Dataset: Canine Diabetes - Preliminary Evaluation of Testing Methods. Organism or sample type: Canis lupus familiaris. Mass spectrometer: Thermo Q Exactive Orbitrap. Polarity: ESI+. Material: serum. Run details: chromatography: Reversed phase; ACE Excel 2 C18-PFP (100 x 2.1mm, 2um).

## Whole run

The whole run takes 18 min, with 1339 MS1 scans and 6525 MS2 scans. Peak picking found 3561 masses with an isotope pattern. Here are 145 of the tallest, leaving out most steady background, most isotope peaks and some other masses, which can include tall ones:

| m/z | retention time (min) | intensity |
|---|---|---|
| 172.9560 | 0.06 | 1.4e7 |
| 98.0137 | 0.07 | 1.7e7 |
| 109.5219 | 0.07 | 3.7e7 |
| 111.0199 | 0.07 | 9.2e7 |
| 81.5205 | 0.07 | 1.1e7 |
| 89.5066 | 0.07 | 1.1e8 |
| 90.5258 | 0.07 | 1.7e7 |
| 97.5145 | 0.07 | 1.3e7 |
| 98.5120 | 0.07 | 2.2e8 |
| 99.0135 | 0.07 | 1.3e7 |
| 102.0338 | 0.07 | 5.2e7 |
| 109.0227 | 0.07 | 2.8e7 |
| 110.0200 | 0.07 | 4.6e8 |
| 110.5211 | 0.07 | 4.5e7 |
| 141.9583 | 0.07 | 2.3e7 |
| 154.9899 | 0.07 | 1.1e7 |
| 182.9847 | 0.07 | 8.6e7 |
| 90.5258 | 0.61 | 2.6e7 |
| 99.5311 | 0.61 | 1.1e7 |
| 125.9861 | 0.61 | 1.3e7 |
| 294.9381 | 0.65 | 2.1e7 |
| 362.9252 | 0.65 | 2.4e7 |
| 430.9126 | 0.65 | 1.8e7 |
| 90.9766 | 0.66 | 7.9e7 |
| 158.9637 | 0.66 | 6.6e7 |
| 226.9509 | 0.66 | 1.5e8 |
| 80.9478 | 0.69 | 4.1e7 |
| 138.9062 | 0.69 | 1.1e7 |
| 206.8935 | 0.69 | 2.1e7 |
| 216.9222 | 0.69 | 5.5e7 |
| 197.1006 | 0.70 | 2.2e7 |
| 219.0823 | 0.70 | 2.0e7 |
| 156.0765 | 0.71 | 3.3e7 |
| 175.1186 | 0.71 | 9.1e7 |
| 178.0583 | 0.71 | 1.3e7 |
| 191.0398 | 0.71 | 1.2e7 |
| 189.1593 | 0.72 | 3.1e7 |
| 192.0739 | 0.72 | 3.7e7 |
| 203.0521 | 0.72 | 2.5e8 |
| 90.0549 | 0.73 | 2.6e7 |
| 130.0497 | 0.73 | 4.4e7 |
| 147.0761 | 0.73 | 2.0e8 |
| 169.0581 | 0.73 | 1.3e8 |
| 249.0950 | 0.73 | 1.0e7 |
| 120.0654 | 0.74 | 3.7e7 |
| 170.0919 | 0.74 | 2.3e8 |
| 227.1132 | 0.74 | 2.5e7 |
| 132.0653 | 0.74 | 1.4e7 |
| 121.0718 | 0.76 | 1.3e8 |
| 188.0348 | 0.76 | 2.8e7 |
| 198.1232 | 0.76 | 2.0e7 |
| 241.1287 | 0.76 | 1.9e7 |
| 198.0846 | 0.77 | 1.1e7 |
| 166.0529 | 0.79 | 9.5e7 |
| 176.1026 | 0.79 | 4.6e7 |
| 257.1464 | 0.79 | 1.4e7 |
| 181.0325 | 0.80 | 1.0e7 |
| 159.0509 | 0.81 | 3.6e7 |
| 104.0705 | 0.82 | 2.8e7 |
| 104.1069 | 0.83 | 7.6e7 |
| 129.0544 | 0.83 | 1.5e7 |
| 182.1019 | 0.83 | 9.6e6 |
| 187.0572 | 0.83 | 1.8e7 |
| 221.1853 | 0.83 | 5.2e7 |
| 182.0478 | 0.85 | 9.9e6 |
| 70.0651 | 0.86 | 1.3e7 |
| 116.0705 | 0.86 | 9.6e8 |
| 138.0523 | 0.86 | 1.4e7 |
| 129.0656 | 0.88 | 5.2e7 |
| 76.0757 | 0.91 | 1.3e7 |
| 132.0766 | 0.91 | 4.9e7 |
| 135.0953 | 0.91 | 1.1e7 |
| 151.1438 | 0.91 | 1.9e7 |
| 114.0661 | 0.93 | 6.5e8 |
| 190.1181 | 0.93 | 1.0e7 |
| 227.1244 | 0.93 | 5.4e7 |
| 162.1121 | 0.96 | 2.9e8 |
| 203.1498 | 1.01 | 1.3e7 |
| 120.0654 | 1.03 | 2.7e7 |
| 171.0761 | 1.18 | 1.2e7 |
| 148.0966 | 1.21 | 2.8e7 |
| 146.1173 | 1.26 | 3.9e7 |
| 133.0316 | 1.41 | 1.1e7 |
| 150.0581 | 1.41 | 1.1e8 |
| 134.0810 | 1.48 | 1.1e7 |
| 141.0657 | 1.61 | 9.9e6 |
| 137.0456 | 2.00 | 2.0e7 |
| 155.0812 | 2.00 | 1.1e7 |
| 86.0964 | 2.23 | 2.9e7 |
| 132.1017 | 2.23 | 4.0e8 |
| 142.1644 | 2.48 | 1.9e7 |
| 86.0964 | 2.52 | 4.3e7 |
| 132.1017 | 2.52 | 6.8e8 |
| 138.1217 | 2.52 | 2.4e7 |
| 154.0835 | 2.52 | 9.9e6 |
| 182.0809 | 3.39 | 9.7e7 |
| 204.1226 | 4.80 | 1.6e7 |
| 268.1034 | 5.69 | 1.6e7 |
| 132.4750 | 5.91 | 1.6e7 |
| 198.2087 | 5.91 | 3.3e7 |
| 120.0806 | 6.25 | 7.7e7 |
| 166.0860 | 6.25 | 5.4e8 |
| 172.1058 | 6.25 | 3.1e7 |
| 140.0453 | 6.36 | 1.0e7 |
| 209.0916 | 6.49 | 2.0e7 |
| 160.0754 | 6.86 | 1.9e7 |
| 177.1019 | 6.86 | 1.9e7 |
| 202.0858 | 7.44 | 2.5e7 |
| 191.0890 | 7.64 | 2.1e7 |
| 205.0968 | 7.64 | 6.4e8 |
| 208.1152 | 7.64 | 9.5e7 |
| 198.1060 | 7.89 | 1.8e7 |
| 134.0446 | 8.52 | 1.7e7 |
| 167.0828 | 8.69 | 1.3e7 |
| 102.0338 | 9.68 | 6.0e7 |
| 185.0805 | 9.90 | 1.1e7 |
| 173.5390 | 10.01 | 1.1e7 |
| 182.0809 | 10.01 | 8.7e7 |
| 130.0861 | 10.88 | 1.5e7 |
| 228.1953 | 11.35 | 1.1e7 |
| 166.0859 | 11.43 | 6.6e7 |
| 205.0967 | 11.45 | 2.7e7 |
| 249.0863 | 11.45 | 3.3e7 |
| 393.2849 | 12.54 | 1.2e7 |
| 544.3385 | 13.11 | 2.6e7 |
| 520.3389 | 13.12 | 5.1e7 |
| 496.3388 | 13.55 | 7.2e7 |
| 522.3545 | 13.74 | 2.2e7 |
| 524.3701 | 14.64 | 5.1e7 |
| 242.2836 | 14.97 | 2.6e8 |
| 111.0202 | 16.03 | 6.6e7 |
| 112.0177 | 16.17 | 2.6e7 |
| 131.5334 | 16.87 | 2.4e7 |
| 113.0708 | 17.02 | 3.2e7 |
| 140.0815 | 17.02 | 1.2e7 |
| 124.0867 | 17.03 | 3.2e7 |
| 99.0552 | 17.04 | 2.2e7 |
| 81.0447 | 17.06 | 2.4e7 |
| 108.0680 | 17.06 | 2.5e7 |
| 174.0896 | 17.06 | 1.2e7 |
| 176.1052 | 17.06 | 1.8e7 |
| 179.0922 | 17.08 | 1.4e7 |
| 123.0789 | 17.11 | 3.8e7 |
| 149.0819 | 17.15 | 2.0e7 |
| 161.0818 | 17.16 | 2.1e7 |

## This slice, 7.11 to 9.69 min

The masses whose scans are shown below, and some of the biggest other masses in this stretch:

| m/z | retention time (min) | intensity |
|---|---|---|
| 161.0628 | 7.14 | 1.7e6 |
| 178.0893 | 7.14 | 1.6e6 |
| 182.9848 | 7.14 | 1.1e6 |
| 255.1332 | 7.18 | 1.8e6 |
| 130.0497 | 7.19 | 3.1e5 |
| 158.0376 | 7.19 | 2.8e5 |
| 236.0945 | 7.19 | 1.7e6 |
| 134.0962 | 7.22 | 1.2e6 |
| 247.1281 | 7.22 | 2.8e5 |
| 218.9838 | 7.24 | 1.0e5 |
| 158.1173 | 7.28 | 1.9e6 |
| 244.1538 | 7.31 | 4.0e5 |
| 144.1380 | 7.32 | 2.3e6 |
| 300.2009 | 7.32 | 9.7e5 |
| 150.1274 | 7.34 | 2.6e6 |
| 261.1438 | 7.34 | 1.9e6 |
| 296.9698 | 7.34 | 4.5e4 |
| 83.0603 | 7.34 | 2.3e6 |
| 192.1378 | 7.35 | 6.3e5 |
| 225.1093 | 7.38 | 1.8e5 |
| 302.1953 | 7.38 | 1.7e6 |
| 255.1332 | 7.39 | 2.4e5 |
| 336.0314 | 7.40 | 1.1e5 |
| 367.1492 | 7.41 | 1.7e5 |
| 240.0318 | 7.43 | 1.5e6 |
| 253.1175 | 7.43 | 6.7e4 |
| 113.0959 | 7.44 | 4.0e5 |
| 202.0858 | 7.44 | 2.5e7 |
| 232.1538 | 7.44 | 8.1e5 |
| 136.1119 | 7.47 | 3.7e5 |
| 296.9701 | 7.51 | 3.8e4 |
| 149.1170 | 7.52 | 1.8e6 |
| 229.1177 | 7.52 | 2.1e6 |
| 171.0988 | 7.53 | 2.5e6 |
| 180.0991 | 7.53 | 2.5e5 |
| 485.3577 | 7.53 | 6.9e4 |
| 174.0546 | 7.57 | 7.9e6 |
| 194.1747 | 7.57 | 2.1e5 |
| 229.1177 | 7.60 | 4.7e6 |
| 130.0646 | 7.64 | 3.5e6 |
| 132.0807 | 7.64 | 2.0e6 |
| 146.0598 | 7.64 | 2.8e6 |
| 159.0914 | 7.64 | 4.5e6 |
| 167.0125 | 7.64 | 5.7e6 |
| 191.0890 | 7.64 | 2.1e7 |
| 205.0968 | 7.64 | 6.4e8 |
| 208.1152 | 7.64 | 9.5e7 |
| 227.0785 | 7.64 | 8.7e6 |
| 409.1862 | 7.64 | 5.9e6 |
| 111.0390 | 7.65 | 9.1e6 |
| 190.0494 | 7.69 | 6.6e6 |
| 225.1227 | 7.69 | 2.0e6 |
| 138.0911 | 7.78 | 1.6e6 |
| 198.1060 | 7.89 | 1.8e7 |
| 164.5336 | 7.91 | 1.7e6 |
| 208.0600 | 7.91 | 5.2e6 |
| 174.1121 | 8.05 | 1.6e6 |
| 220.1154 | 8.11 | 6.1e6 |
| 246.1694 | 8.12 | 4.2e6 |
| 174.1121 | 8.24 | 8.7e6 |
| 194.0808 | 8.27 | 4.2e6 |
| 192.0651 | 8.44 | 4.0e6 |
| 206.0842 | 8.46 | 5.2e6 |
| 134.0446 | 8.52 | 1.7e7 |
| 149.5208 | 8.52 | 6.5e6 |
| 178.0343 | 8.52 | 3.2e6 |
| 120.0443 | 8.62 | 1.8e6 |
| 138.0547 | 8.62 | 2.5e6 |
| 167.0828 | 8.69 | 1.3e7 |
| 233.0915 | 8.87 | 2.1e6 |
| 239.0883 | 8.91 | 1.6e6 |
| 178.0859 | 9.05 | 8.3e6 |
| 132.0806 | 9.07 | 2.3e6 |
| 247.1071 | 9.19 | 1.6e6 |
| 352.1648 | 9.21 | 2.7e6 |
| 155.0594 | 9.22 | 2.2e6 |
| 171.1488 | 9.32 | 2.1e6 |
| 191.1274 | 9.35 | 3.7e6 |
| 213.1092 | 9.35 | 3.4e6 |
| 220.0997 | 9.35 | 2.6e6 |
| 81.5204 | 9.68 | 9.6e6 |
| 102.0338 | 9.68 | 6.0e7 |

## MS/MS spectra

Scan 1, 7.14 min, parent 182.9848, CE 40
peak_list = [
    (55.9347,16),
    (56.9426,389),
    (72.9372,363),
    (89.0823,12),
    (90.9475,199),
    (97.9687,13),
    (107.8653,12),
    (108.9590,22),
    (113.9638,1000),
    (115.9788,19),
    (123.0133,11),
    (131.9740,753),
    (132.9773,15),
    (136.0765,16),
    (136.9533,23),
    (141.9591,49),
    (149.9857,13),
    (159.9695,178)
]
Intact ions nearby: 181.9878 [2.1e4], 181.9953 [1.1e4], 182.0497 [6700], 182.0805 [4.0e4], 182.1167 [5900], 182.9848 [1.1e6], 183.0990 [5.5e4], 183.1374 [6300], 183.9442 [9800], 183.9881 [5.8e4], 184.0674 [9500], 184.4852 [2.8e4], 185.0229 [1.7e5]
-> Likely inorganic or metal-containing ion. Confidence 0.80.

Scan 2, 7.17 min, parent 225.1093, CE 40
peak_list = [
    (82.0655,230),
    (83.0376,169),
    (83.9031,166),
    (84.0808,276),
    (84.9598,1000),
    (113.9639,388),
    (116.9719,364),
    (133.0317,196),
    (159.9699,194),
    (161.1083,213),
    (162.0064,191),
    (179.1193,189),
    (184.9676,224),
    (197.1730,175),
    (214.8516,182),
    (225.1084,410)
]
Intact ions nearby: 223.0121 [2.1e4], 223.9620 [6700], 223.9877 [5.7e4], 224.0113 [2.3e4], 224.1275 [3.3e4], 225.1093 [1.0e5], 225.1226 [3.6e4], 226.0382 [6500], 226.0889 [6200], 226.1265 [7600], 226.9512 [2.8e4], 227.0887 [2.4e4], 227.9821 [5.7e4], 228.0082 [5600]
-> No confident formula. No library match.

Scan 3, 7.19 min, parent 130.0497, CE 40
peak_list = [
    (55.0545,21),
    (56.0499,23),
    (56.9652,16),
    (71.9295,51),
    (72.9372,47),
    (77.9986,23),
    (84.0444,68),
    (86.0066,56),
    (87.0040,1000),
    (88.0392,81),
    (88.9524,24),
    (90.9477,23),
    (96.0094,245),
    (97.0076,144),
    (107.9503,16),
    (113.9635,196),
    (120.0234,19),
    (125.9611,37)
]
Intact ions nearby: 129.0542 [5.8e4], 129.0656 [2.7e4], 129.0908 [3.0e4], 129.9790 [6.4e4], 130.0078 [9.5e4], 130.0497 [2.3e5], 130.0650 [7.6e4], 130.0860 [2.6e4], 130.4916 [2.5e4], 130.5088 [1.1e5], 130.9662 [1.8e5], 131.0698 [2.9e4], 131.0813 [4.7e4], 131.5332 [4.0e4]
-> Ion formula C5H8NO3+; adduct and structure open. Possibly formed in the source. Some main peaks are unassigned, so the spectrum may be mixed. The spectrum may be mixed.

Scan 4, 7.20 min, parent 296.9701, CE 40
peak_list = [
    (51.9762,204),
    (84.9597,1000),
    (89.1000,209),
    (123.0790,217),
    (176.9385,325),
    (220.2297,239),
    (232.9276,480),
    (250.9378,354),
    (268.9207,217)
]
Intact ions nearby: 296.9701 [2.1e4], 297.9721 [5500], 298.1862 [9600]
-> Likely inorganic or metal-containing ion. Confidence 0.65.

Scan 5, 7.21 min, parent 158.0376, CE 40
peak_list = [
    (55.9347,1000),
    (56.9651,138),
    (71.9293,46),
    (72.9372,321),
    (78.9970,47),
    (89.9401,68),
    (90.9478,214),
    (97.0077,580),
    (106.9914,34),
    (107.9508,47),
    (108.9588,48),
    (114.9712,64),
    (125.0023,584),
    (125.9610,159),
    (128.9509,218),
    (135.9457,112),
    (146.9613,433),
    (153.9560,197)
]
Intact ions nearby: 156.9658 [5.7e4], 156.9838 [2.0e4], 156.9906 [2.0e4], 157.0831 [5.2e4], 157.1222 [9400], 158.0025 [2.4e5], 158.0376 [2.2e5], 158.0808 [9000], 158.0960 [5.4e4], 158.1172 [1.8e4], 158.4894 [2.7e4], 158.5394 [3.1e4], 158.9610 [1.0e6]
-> Likely iron adduct ion: FeC4H12N3+. Confidence 0.91. The spectrum may be mixed.

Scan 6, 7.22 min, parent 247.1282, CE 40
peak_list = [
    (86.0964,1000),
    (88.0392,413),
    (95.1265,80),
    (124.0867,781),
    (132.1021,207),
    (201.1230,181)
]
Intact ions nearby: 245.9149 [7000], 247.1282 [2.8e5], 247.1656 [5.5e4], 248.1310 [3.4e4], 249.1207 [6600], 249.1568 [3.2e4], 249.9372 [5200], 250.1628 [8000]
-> C10H19N2O5+; most likely C10H18N2O5 as [M+H]+. No structure assigned. Confidence 0.95.
Chance of each structure for C10H18N2O5 [M+H]+: beta-Aspartylleucine, CC(C)CC(NC(=O)CC(N)C(=O)O)C(=O)O (0.13); not listed (0.87)
Peaks: 86.0964 = C5H12N+; 88.0392 = C3H6NO2+; 132.1021 = C6H14NO2+; 201.1230 = C9H17N2O3+ (loss of CH2O2)

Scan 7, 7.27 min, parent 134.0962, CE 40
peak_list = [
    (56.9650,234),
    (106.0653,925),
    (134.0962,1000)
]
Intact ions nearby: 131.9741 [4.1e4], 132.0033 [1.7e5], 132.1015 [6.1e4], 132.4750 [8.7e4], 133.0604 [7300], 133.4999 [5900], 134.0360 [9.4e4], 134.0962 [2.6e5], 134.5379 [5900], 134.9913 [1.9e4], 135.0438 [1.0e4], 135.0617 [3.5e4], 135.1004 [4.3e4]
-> Ion formula C9H12N+; adduct and structure open. Confidence 1.00.
Chance of each structure for C9H11N [M+H]+: 1,2,3,4-Tetrahydroquinoline, c1ccc2c(c1)CCCN2 (0.29); not listed (0.71)
Peaks: 106.0653 = C7H8N+ (loss of C2H4); 134.0962 = C9H12N+ precursor

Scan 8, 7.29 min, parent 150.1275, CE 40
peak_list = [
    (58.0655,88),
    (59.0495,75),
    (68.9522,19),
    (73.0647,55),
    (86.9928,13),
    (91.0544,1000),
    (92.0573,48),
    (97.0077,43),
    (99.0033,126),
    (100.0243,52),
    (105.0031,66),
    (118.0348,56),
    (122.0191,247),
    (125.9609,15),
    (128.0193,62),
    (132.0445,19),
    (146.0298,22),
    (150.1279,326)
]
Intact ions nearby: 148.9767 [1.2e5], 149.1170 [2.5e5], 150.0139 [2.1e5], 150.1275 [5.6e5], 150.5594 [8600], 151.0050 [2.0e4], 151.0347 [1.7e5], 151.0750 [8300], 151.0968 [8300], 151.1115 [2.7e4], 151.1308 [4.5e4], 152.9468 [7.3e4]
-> Ion formula C10H16N+; adduct and structure open. Confidence 1.00. Likely class: Benzene and substituted derivatives.
Chance of each structure: Benzyltrimethylammonium, C[N+](C)(C)Cc1ccccc1 as [M]+ (0.37); Methamphetamine, CNC(C)Cc1ccccc1 as [M+H]+ (0.06); not listed (0.57)
Peaks: 58.0655 = C3H8N+ (loss of C7H8); 91.0544 = C7H7+ (loss of C3H9N); 150.1279 = C10H16N+ precursor

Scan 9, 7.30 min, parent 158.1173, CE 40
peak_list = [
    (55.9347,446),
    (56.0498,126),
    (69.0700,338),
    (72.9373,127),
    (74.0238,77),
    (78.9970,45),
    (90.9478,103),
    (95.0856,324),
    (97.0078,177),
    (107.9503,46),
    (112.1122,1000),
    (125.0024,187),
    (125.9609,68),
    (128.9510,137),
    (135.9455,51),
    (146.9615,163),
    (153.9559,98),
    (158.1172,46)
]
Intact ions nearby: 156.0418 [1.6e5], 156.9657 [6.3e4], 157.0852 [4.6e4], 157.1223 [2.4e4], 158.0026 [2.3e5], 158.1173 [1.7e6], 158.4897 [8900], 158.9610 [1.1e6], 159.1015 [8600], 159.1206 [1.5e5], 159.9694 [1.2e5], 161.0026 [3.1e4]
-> C8H16NO2+; most likely C8H15NO2 as [M+H]+. No structure assigned. Confidence 0.80. Likely class: Carboxylic acids and derivatives.
Chance of each structure for C8H15NO2 [M+H]+: 2-aminooct-5-enoic acid, CCC=CCCC(N)C(=O)O (0.47); 2-amino-6-methylhept-5-enoic acid, CC(C)=CCCC(N)C(=O)O (0.05); 5-propylpyrrolidine-2-carboxylic acid, CCCC1CCC(C(=O)O)N1 (0.05); not listed (0.43)
Peaks: 56.0498 = C3H6N+; 69.0700 = C5H9+ (loss of C3H7NO2); 74.0238 = C2H4NO2+ (loss of C6H12); 95.0856 = C7H11+ (loss of CH5NO2); 112.1122 = C7H14N+ (loss of CH2O2); 158.1172 = C8H16NO2+ precursor

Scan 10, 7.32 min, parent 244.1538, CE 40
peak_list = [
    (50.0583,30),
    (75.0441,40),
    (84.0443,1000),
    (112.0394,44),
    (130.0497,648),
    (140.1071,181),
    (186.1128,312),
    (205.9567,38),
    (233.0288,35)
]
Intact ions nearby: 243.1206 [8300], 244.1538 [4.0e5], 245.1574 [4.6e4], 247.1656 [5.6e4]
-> Ion formula C12H22NO4+; adduct and structure open. Confidence 0.99.
Peaks: 75.0441 = C3H7O2+; 84.0443 = C4H6NO+; 112.0394 = C5H6NO2+; 130.0497 = C5H8NO3+; 140.1071 = C8H14NO+; 186.1128 = C9H16NO3+ (loss of C3H6O)

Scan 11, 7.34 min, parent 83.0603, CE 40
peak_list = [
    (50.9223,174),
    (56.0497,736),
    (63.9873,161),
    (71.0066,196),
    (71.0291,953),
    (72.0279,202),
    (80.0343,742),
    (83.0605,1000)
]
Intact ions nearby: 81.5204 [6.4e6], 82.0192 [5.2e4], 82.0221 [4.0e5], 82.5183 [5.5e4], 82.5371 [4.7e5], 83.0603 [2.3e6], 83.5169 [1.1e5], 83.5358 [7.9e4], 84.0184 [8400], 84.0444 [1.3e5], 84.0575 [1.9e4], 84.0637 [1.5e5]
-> Tentative composition C4H7N2+. Some main peaks are unassigned, so the spectrum may be mixed.

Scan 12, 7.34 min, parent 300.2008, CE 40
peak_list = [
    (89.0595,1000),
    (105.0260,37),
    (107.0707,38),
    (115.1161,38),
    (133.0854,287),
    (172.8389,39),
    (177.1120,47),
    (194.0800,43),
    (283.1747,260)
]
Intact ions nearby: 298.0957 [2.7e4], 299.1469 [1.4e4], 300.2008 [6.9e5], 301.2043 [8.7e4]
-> Best structure, with high confidence: Hexaethylene glycol, OCCOCCOCCOCCOCCOCCO (C12H26O7, [M+NH4]+). Confidence 0.93. Likely class: Organooxygen compounds.
Chance of each structure for C12H26O7 [M+NH4]+: Hexaethylene glycol, OCCOCCOCCOCCOCCOCCO (0.93); not listed (0.07)
Peaks: 89.0595 = C4H9O2+ (*CCOCCO); 133.0854 = C6H13O3+ (*CCOCCOCCO); 283.1747 = C12H27O7+ (loss of NH3)

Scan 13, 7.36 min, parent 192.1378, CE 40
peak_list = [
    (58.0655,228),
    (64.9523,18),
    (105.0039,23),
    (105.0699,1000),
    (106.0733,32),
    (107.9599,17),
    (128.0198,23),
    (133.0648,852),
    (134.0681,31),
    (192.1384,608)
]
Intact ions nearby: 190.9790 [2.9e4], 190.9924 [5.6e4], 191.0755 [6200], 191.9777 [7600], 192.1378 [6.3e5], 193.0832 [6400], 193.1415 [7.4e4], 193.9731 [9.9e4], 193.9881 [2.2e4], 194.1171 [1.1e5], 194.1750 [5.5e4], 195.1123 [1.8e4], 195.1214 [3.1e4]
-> Ion formula C12H18NO+; adduct and structure open. Confidence 0.91.
Peaks: 58.0655 = C3H8N+; 105.0699 = C8H9+ (loss of C4H9NO); 133.0648 = C9H9O+ (loss of C3H9N); 192.1384 = C12H18NO+ precursor

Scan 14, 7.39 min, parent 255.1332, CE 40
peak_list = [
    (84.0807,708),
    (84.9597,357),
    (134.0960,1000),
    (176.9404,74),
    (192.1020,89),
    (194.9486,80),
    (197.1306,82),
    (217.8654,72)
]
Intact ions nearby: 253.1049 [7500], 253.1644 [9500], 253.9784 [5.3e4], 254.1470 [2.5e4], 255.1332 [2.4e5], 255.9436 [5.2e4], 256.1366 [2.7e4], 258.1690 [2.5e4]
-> C12H19N2O4+; most likely C12H18N2O4 as [M+H]+. No structure assigned. Confidence 0.94.
Chance of each structure for C12H18N2O4 [M+H]+: NC(CCCCn1cccc1C(=O)CO)C(=O)O (in silico) (0.17); not listed (0.83)
Peaks: 84.0807 = C5H10N+; 134.0960 = C9H12N+; 192.1020 = C11H14NO2+ (loss of CH5NO2)

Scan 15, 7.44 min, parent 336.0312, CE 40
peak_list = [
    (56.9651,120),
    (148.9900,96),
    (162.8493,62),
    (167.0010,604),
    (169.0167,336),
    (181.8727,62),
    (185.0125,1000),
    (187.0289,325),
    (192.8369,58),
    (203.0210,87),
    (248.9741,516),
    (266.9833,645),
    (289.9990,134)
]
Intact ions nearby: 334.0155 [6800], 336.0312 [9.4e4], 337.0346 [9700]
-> Likely metal adduct ion. Confidence 0.60.

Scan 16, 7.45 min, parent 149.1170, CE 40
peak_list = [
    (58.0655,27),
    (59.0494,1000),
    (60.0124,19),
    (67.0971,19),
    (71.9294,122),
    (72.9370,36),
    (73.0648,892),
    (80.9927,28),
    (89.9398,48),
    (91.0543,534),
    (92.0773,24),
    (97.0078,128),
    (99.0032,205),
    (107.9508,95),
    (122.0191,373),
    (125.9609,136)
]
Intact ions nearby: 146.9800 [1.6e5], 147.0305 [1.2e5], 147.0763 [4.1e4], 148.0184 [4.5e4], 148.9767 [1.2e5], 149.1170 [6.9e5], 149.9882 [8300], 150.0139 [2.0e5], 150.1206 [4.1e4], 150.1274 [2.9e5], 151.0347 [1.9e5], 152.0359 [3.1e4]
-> C7H17O3+; most likely C7H16O3 as [M+H]+. No structure assigned. Confidence 0.98. Likely class: Organooxygen compounds.
Peaks: 59.0494 = C3H7O+ (loss of C4H10O2); 73.0648 = C4H9O+ (loss of C3H8O2)

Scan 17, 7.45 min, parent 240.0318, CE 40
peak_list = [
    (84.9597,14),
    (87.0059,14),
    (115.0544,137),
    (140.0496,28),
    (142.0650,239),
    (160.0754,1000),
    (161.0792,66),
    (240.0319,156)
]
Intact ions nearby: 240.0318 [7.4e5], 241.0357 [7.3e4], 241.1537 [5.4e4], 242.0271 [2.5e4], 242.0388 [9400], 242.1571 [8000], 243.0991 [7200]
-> C10H10NO4S+; most likely C10H9NO4S as [M+H]+. No structure assigned. Confidence 0.99.
Chance of each structure for C10H9NO4S [M+H]+: Cc1cc(OS(=O)(=O)O)nc2ccccc12 (in silico) (0.09); quinolin-2-ylmethyl hydrogen sulfate, O=S(=O)(O)OCc1ccc2ccccc2n1 (in silico) (0.04); not listed (0.87)
Peaks: 115.0544 = C9H7+; 142.0650 = C10H8N+ (loss of H2O4S); 160.0754 = C10H10NO+ (loss of SO3); 240.0319 = C10H10NO4S+ precursor

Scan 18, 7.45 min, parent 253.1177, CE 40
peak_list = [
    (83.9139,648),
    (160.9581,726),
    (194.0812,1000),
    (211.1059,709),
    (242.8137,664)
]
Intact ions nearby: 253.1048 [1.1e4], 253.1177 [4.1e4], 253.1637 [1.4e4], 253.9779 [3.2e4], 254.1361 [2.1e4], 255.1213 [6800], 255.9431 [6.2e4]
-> Tentative composition C12H17N2O4+. Some main peaks are unassigned, so the spectrum may be mixed.

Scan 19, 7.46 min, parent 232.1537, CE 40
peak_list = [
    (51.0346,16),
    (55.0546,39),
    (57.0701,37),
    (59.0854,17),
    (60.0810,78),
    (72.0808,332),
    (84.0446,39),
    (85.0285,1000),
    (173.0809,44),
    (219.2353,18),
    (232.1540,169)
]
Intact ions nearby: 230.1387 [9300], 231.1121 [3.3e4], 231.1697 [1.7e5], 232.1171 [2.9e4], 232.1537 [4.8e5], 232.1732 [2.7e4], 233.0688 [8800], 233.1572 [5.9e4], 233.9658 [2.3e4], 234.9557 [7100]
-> Lipid: CAR 4:0 (C11H21NO4, [M+H]+). The spectrum gives chain length, not branching or attachment site.
Peaks: 60.0810 = C3H10N+; 72.0808 = C4H10N+; 85.0285 = C4H5O2+; 173.0809 = C8H13O4+ (loss of C3H9N); 232.1540 = C11H22NO4+ precursor

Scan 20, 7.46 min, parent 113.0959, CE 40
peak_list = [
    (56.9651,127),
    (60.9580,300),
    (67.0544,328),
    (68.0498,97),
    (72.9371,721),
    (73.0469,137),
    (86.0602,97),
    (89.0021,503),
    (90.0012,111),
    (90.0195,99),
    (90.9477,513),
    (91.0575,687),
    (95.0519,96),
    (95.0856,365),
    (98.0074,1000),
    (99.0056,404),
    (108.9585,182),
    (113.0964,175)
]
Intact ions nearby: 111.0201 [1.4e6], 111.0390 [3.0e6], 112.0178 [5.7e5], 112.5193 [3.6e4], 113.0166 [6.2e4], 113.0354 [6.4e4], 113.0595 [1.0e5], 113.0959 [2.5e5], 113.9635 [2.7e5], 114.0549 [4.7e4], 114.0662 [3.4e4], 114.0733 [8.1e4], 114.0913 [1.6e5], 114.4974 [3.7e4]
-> C7H13O+; most likely C7H12O as [M+H]+. No structure assigned. Some main peaks are unassigned, so the spectrum may be mixed. The spectrum may be mixed.

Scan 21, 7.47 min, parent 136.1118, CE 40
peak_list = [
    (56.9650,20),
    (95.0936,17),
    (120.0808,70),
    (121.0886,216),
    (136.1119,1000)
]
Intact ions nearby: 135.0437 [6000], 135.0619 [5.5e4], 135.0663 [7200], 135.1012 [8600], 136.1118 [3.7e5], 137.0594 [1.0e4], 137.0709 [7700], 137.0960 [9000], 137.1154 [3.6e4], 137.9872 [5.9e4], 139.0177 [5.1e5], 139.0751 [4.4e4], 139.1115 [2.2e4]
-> Ion formula C9H14N+; adduct and structure open. Confidence 1.00.
Peaks: 120.0808 = C8H10N+ (loss of CH4); 121.0886 = C8H11N+•; 136.1119 = C9H14N+ precursor

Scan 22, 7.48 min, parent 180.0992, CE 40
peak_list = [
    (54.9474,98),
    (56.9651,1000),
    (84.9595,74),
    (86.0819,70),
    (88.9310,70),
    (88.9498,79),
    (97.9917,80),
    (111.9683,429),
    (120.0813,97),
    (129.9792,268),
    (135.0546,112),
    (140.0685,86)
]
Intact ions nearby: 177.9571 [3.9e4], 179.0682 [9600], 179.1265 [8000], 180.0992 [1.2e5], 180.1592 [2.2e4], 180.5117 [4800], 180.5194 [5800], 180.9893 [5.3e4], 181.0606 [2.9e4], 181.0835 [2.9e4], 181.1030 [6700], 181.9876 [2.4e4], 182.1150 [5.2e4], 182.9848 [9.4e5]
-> Tentative composition C8H15NNaO2+. This ion alone may not settle the call. Some main peaks are unassigned, so the spectrum may be mixed.

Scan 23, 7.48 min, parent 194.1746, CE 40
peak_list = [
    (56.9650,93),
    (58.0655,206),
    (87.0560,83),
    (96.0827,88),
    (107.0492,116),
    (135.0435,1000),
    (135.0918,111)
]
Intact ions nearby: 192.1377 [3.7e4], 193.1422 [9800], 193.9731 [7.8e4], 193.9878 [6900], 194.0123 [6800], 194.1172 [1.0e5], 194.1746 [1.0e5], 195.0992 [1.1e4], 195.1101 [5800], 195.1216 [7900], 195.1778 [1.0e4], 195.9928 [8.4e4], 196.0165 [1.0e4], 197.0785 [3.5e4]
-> No confident formula. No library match. The spectrum may be mixed.

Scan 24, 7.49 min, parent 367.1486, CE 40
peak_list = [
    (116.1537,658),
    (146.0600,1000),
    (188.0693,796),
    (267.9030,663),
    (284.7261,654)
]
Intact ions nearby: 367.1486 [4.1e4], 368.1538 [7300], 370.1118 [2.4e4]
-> Ion formula C17H23N2O7+; adduct and structure open. A better scan would help confirm this. Some main peaks are unassigned, so the spectrum may be mixed.

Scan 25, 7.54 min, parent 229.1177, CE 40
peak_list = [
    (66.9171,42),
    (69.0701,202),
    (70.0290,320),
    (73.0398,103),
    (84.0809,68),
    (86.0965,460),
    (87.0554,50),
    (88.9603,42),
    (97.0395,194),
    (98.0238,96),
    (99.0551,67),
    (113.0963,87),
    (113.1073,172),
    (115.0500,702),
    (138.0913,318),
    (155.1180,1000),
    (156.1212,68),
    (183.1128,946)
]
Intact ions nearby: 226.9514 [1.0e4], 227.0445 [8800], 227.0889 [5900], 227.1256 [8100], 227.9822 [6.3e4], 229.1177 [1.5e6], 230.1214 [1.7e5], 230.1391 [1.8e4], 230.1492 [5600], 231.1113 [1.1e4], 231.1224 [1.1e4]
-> C10H17N2O4+; most likely C10H16N2O4 as [M+H]+. No structure assigned. Confidence 0.79. Likely class: Carboxylic acids and derivatives.
Peaks: 69.0701 = C5H9+; 70.0290 = C3H4NO+; 73.0398 = C2H5N2O+; 84.0809 = C5H10N+; 86.0965 = C5H12N+; 87.0554 = C3H7N2O+; 97.0395 = C4H5N2O+; 98.0238 = C4H4NO2+; 99.0551 = C4H7N2O+; 113.0963 = C7H13O+; 113.1073 = C6H13N2+; 115.0500 = C4H7N2O2+; 138.0913 = C8H12NO+ (loss of C2H5NO3); 155.1180 = C8H15N2O+ (loss of C2H2O3); 183.1128 = C9H15N2O2+ (loss of CH2O2)

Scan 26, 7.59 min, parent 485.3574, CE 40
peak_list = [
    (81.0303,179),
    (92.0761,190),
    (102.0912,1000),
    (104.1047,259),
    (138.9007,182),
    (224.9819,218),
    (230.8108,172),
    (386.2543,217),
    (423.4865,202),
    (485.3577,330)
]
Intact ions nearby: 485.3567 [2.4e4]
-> Formula candidates: C26H49N2O6+ 0.11. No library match.

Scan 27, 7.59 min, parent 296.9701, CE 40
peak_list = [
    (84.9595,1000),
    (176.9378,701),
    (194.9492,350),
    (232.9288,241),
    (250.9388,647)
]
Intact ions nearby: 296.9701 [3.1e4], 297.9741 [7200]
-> Likely inorganic or metal-containing ion. Confidence 0.80.

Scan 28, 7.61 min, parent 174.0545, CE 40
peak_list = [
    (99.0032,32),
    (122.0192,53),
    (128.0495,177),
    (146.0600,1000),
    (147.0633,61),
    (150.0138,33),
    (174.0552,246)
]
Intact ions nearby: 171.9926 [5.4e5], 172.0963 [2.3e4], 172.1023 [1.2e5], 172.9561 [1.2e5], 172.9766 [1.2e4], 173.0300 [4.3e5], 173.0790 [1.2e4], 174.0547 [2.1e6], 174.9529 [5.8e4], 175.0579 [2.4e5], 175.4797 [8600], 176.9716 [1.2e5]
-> C10H8NO2+; most likely C10H7NO2 as [M+H]+. No structure assigned. Confidence 0.99.
Chance of each structure for C10H7NO2 [M+H]+: 2-quinolinecarboxylic acid, O=C(O)c1ccc2ccccc2n1 (0.47); not listed (0.53)
Peaks: 128.0495 = C9H6N+ (loss of CH2O2); 146.0600 = C9H8NO+ (loss of CO); 174.0552 = C10H8NO2+ precursor

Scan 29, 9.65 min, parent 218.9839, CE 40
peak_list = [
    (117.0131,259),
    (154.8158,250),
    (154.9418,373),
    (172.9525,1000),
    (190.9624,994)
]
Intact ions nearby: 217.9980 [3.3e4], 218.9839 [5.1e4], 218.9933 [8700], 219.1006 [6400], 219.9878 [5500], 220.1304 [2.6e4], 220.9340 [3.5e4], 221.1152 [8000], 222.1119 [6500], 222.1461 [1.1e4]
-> Likely inorganic or metal-containing ion. Confidence 0.65.

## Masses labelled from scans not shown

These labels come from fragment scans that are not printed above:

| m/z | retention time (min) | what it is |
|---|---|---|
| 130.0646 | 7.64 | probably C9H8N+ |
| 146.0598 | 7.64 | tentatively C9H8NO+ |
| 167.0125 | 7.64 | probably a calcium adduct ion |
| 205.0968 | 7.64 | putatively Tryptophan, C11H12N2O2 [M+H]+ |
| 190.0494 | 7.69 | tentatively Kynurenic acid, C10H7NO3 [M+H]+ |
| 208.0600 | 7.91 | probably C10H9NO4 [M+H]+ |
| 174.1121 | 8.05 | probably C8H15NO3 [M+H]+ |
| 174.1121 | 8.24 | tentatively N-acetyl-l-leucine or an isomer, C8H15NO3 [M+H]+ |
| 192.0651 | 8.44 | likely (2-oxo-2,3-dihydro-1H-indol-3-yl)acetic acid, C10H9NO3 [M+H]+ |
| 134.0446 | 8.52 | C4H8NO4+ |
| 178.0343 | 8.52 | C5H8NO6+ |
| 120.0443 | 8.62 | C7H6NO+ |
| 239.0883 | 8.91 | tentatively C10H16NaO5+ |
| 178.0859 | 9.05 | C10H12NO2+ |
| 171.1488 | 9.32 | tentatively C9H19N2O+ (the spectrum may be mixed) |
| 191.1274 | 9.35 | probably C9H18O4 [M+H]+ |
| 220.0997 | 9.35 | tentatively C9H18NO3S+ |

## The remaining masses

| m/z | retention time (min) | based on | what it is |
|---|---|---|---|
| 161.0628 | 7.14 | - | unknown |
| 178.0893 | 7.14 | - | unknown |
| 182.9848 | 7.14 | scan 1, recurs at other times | probably an inorganic or metal-containing ion (perhaps background, or a peak's tail) |
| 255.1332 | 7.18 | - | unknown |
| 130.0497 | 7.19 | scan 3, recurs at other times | probably C5H8NO3+ (the spectrum may be mixed) (perhaps background, or a peak's tail) |
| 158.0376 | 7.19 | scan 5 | probably an iron adduct ion |
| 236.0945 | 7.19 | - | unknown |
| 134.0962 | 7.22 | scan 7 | C9H12N+ |
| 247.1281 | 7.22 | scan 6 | probably C10H18N2O5 [M+H]+ |
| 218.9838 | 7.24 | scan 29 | probably an inorganic or metal-containing ion |
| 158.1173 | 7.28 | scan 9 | probably C8H15NO2 [M+H]+ |
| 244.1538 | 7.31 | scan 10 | C12H22NO4+ |
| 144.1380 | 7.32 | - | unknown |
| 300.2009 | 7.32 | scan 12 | Hexaethylene glycol, C12H26O7 [M+NH4]+, usually a lab contaminant |
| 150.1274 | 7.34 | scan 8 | C10H16N+ |
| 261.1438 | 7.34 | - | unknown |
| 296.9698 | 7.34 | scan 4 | probably an inorganic or metal-containing ion |
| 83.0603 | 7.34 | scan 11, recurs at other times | tentatively C4H7N2+ (the spectrum may be mixed) (perhaps background, or a peak's tail) |
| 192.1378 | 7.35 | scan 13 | C12H18NO+ |
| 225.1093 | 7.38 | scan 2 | unknown |
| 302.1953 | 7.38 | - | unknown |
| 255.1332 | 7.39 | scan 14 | probably C12H18N2O4 [M+H]+ |
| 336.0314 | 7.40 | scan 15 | probably a metal adduct ion |
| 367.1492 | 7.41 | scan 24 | probably C17H23N2O7+ (the spectrum may be mixed) |
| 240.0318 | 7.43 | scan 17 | probably C10H9NO4S [M+H]+ |
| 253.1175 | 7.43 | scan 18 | tentatively C12H17N2O4+ (the spectrum may be mixed) |
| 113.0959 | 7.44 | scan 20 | probably C7H12O [M+H]+ (the spectrum may be mixed) |
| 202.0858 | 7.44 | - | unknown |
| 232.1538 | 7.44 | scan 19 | CAR 4:0, C11H21NO4 [M+H]+ |
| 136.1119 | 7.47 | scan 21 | C9H14N+ |
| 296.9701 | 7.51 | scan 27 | probably an inorganic or metal-containing ion |
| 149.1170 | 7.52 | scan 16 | probably C7H16O3 [M+H]+ |
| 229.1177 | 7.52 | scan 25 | probably C10H16N2O4 [M+H]+ |
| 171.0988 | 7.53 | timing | probably [M+Na]+ of the molecule that gives 149.1170 (C7H16O3) |
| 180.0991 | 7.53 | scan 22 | tentatively C8H15NNaO2+ (the spectrum may be mixed) |
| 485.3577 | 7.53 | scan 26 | unknown |
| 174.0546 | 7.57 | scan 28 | probably C10H7NO2 [M+H]+ |
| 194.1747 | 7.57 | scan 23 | unknown |
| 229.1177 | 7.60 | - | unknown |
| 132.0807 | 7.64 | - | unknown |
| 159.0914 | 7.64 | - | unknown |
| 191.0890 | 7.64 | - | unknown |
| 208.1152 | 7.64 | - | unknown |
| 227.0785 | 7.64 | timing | probably [M+Na]+ of the molecule that gives 205.0968 (putatively Tryptophan) |
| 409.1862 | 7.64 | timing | probably [2M+H]+ of the molecule that gives 205.0968 (putatively Tryptophan) |
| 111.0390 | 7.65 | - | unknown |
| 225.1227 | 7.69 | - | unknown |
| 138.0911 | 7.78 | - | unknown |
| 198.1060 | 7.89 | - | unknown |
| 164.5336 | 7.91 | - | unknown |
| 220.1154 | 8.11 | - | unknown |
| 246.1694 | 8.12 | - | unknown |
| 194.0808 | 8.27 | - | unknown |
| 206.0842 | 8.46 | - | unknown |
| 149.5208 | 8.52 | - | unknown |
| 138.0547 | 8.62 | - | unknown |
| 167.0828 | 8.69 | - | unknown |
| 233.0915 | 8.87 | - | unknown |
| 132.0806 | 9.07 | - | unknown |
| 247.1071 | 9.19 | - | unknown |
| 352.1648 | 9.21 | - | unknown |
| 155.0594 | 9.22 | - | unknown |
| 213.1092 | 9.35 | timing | probably [M+Na]+ of the molecule that gives 191.1274 (C9H18O4) |
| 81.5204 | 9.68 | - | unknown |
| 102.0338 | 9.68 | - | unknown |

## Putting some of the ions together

- At 7.52 min, 2 masses probably come from one molecule, C7H16O3: 149.1170 [M+H]+ and 171.0988 [M+Na]+.
- At 7.64 min, 3 masses probably come from one molecule, putatively Tryptophan (C11H12N2O2): 205.0968 [M+H]+, 227.0785 [M+Na]+ and 409.1862 [2M+H]+.
- At 9.35 min, 2 masses probably come from one molecule, C9H18O4: 191.1274 [M+H]+ and 213.1092 [M+Na]+.